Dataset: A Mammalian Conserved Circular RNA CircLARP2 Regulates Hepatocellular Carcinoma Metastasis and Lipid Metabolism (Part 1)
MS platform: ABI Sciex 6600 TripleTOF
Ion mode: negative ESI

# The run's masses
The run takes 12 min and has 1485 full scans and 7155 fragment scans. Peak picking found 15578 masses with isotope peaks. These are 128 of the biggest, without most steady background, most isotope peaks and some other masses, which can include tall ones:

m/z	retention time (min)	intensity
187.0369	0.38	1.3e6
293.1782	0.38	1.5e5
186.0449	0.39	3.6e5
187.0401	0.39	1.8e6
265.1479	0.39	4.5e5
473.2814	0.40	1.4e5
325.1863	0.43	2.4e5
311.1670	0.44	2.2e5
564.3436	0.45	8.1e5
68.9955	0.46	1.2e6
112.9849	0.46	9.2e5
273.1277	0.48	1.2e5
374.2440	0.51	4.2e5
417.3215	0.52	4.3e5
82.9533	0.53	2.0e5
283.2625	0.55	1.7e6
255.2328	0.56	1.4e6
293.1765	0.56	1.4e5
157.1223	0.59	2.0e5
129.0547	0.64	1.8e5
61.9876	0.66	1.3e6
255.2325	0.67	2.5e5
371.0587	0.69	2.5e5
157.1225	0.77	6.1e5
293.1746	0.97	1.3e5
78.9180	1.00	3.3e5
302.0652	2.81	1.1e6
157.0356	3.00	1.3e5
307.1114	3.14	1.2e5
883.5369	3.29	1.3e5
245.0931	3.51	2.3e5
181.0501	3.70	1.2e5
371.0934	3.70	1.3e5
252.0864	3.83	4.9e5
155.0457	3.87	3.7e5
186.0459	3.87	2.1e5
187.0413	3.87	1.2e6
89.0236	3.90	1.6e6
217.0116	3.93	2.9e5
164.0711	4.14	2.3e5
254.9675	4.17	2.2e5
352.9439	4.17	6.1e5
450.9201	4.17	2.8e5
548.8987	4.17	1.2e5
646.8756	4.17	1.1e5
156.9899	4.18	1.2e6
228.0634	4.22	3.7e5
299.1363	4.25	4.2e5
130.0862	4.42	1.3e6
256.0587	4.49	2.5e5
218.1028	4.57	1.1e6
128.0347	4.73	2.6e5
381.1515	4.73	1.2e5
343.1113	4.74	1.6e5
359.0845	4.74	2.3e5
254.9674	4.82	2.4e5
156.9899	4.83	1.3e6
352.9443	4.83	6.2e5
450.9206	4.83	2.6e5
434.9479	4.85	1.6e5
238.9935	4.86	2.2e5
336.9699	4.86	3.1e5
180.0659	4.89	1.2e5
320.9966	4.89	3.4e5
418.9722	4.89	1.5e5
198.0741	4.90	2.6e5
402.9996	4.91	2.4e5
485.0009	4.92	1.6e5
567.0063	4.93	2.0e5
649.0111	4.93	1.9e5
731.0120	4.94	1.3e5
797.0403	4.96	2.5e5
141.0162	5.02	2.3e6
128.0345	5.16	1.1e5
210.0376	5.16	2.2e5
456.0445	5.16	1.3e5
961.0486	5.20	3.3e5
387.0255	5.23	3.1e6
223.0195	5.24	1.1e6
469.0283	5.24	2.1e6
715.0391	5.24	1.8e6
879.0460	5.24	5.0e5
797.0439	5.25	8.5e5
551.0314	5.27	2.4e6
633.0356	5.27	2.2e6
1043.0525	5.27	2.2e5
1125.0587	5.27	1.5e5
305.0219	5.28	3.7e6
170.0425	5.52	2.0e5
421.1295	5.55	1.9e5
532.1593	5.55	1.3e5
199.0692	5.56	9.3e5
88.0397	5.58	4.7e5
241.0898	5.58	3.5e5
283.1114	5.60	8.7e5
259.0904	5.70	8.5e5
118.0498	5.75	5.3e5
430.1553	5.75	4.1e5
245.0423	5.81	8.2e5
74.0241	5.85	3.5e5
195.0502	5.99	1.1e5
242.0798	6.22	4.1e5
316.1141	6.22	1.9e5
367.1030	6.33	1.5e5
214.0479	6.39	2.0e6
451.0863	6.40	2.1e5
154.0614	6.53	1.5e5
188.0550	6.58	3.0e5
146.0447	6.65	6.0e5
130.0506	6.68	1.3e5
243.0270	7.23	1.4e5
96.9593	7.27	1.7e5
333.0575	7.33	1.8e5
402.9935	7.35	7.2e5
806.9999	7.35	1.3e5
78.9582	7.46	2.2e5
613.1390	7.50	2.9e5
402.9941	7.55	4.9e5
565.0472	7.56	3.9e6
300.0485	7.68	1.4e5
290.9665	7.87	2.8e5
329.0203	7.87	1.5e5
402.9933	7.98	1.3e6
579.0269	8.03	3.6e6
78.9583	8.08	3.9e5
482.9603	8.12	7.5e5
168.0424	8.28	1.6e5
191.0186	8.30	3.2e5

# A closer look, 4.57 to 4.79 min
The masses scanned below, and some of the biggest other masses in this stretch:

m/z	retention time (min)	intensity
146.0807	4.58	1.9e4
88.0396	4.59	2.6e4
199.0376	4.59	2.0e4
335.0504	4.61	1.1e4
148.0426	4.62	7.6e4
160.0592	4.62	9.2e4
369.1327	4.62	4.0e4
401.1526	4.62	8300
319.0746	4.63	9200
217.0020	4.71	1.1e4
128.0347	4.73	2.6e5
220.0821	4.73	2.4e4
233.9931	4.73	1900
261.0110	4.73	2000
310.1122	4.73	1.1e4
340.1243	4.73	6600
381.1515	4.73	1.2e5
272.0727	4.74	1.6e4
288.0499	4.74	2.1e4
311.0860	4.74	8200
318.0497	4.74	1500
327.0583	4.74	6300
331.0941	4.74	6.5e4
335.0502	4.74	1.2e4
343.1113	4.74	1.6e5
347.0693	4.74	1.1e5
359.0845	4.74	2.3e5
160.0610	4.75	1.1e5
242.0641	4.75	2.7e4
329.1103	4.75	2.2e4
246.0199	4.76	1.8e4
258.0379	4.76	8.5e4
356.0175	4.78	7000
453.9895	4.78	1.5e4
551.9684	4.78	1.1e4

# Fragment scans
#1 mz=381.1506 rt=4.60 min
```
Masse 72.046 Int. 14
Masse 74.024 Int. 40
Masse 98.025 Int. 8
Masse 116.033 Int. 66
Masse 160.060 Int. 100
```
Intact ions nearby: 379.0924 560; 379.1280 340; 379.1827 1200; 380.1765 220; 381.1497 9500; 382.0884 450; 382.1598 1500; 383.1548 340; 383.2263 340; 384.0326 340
Small ions: 98.025 C4H4NO2-, 74.024 C2H4NO2-, 72.046 C3H6NO-.

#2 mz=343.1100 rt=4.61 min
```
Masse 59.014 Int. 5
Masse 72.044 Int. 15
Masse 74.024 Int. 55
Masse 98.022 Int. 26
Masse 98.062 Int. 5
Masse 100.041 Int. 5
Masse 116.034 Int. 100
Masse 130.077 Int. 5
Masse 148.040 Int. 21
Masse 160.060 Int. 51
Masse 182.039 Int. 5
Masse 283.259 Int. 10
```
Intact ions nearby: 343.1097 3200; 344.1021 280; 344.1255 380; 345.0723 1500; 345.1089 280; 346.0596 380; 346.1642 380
Small ions: 116.034 C4H6NO3-, 100.041 C4H6NO2-, 74.024 C2H4NO2-, 59.014 C2H3O2-.

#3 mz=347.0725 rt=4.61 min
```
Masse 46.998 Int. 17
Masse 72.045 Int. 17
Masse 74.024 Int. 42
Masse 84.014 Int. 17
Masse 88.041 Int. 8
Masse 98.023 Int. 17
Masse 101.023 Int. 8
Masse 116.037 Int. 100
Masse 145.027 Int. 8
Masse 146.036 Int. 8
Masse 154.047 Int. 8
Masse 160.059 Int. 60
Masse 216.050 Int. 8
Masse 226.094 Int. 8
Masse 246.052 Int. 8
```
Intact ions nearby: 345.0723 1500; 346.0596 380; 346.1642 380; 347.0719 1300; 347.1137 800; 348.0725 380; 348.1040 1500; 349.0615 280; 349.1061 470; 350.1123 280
Small ions: 88.041 C3H6NO2-, 74.024 C2H4NO2-, 72.045 C3H6NO-.

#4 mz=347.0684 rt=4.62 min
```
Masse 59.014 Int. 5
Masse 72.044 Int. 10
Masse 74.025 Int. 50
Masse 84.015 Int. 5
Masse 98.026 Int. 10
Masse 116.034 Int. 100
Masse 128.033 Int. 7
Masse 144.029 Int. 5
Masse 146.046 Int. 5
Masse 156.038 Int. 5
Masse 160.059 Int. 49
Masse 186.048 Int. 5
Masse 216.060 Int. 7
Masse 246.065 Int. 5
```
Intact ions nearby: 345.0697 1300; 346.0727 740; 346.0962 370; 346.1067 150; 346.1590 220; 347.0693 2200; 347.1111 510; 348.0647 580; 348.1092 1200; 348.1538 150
Small ions: 116.034 C4H6NO3-, 74.025 C2H4NO2-.

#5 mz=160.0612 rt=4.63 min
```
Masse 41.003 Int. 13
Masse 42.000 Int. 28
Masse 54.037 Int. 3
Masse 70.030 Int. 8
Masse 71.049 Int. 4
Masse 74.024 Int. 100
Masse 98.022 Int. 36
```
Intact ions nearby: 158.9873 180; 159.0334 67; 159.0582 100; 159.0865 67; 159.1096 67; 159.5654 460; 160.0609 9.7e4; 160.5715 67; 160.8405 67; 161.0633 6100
Level 2: C6H11NO4 | [M-H]- | CC(=O)NC(C(=O)O)C(C)O.
Assigned peaks: 41.003 C2HO- (loss of C4H9NO3); 70.030 C3H4NO- (loss of C3H6O3); 71.049 C4H7O- (loss of C2H3NO3); 74.024 C2H4NO2- glycinate

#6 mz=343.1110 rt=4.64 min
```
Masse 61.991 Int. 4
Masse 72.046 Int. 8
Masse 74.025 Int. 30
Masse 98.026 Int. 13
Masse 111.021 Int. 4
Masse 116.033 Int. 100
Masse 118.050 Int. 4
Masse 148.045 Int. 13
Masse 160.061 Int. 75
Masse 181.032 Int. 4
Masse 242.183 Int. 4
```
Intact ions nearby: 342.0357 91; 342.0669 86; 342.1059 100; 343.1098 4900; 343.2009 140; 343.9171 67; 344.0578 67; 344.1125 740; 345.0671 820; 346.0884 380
Elutes with scan 5, and the two masses fit one molecule, C6H11NO4, as [M-H]- there and [2M+Na-2H]- here. Without that clue: Small ions: 74.025 C2H4NO2-, 72.046 C3H6NO-.

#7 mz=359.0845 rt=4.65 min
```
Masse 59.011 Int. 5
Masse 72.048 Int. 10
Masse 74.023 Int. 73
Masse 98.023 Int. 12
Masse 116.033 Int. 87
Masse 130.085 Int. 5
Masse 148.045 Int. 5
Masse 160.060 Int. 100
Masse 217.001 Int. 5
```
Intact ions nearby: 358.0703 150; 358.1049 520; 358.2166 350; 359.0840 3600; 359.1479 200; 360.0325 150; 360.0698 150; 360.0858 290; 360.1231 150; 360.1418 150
Formula candidates: C12H15N4O9- 0.55. Top candidate: [M-H]- of C12H16N4O9.

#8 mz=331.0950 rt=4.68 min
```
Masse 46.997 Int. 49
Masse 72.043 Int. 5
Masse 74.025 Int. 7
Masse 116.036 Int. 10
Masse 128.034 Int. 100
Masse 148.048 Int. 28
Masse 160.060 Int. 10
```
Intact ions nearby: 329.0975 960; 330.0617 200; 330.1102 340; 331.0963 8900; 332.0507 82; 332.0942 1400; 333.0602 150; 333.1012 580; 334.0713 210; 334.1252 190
Small ions: 116.036 C4H6NO3-, 74.025 C2H4NO2-.

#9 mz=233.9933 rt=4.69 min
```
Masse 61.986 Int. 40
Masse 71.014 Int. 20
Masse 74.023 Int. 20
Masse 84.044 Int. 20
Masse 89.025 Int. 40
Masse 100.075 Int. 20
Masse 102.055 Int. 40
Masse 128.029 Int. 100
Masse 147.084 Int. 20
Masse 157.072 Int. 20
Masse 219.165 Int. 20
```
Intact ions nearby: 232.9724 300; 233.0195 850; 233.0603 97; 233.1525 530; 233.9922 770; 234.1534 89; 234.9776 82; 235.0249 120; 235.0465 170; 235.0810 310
Best ion formula, uncertain: C3H10NO7P2-. Some main peaks are unassigned, so the spectrum may be mixed.

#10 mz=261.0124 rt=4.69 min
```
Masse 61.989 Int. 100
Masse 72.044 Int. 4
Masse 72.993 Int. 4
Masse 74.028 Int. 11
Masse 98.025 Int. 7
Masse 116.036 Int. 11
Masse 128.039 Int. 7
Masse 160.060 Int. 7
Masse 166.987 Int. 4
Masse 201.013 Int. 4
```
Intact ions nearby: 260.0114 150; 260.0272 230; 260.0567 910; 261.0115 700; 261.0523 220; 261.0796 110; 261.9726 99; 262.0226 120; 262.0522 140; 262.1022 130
Small ions: 98.025 C4H4NO2-. The spectrum may be mixed.

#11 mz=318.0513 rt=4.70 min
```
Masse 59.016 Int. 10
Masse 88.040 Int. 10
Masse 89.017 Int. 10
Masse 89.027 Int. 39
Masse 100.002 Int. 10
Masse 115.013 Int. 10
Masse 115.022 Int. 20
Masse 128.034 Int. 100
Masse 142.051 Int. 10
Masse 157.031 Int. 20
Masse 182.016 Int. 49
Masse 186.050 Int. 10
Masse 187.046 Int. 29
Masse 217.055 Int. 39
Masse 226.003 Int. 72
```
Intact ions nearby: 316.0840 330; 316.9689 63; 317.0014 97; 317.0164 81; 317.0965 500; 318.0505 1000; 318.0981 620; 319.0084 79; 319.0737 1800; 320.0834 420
Small ions: 142.051 C6H8NO3-, 88.040 C3H6NO2-. Formula candidates: C12H11F3N3O2S- 0.08.

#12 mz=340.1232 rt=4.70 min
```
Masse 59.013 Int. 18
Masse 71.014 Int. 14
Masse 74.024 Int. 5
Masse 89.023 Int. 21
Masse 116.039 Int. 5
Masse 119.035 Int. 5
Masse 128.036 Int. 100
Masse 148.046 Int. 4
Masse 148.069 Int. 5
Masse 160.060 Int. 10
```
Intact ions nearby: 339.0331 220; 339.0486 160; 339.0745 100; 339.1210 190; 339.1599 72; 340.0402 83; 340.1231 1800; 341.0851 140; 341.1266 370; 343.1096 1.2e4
Ion C12H22NO10-, likely [M-H]- of C12H23NO10; structure open.
Chance of each structure for C12H23NO10 [M-H]-: Trehalosamine, NC1C(OC2OC(CO)C(O)C(O)C2O)OC(CO)C(O)C1O (0.06); NC(C=O)C(OC1OC(CO)C(O)C(O)C1O)C(O)C(O)CO (0.05); none of these (0.89)
Assigned peaks: 71.014 C3H3O2-; 74.024 C2H4NO2-; 89.023 C3H5O3-; 119.035 C4H7O4-; 128.036 C5H6NO3-; 160.060 C6H10NO4- (loss of C6H12O6)

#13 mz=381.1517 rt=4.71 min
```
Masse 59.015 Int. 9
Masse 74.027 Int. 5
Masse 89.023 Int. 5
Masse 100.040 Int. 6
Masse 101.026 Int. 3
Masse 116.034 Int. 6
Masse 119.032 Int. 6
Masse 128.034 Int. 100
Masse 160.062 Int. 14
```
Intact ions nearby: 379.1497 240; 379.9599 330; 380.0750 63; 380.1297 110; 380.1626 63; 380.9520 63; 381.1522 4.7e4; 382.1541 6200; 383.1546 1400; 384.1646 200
Small ions: 116.034 C4H6NO3-, 100.040 C4H6NO2-, 59.015 C2H3O2-.

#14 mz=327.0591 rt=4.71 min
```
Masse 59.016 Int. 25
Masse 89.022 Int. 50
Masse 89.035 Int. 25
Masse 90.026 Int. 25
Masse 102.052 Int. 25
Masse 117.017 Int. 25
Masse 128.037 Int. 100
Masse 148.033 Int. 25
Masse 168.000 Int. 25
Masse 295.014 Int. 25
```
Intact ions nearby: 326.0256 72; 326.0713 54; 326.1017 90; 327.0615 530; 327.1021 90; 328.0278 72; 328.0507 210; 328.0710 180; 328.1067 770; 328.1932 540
Formula candidates: C12H15N4O3S2- 0.26.

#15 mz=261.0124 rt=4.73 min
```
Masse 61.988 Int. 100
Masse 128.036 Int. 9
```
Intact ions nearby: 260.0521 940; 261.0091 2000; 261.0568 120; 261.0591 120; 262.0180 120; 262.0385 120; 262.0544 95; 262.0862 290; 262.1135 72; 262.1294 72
Formula candidates: C7H9N4O3S2- 0.35.

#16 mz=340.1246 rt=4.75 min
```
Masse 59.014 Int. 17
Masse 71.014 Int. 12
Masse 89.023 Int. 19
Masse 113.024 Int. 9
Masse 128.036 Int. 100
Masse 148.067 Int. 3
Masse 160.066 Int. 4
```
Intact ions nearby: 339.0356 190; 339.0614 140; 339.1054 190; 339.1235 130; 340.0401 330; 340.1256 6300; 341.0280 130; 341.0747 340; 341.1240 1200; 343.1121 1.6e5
Ion C12H22NO10-, likely [M-H]- of C12H23NO10; structure open.
Chance of each structure for C12H23NO10 [M-H]-: Trehalosamine, NC1C(OC2OC(CO)C(O)C(O)C2O)OC(CO)C(O)C1O (0.06); NC(C=O)C(OC1OC(CO)C(O)C(O)C1O)C(O)C(O)CO (0.05); none of these (0.89)
Assigned peaks: 59.014 C2H3O2-; 71.014 C3H3O2-; 89.023 C3H5O3-; 113.024 C5H5O3-; 128.036 C5H6NO3-

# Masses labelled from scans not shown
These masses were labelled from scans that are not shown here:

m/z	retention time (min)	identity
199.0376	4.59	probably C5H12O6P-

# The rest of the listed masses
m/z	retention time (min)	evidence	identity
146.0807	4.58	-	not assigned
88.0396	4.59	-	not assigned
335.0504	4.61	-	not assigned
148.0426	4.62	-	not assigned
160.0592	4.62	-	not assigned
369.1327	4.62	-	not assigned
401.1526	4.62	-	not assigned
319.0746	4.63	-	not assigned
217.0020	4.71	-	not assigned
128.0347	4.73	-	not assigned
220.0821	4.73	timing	probably [M+CH3COO]- of the molecule that gives 160.0610 (putatively CC(=O)NC(C(=O)O)C(C)O)
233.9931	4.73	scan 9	tentatively C3H10NO7P2- (the spectrum may be mixed)
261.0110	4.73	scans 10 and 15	not assigned
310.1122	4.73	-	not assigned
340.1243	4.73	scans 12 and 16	probably C12H23NO10 [M-H]-
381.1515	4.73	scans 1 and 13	not assigned
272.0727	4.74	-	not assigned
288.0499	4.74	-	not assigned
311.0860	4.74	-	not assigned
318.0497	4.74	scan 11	not assigned
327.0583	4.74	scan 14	not assigned
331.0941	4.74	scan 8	not assigned
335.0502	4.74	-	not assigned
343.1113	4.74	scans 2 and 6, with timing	probably [2M+Na-2H]- of the molecule that gives 160.0610 (putatively CC(=O)NC(C(=O)O)C(C)O)
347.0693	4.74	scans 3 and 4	not assigned
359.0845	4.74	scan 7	not assigned
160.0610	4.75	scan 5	putatively CC(=O)NC(C(=O)O)C(C)O, C6H11NO4 [M-H]-
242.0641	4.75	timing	probably [M-H+CH3COONa]- of the molecule that gives 160.0610 (putatively CC(=O)NC(C(=O)O)C(C)O)
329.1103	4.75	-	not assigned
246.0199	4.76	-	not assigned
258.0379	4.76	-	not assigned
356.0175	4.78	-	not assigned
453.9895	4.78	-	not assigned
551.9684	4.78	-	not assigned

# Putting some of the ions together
- At 4.75 min, 4 masses probably come from one molecule, putatively CC(=O)NC(C(=O)O)C(C)O (C6H11NO4): 160.0610 [M-H]-, 220.0821 [M+CH3COO]-, 242.0641 [M-H+CH3COONa]- and 343.1113 [2M+Na-2H]-.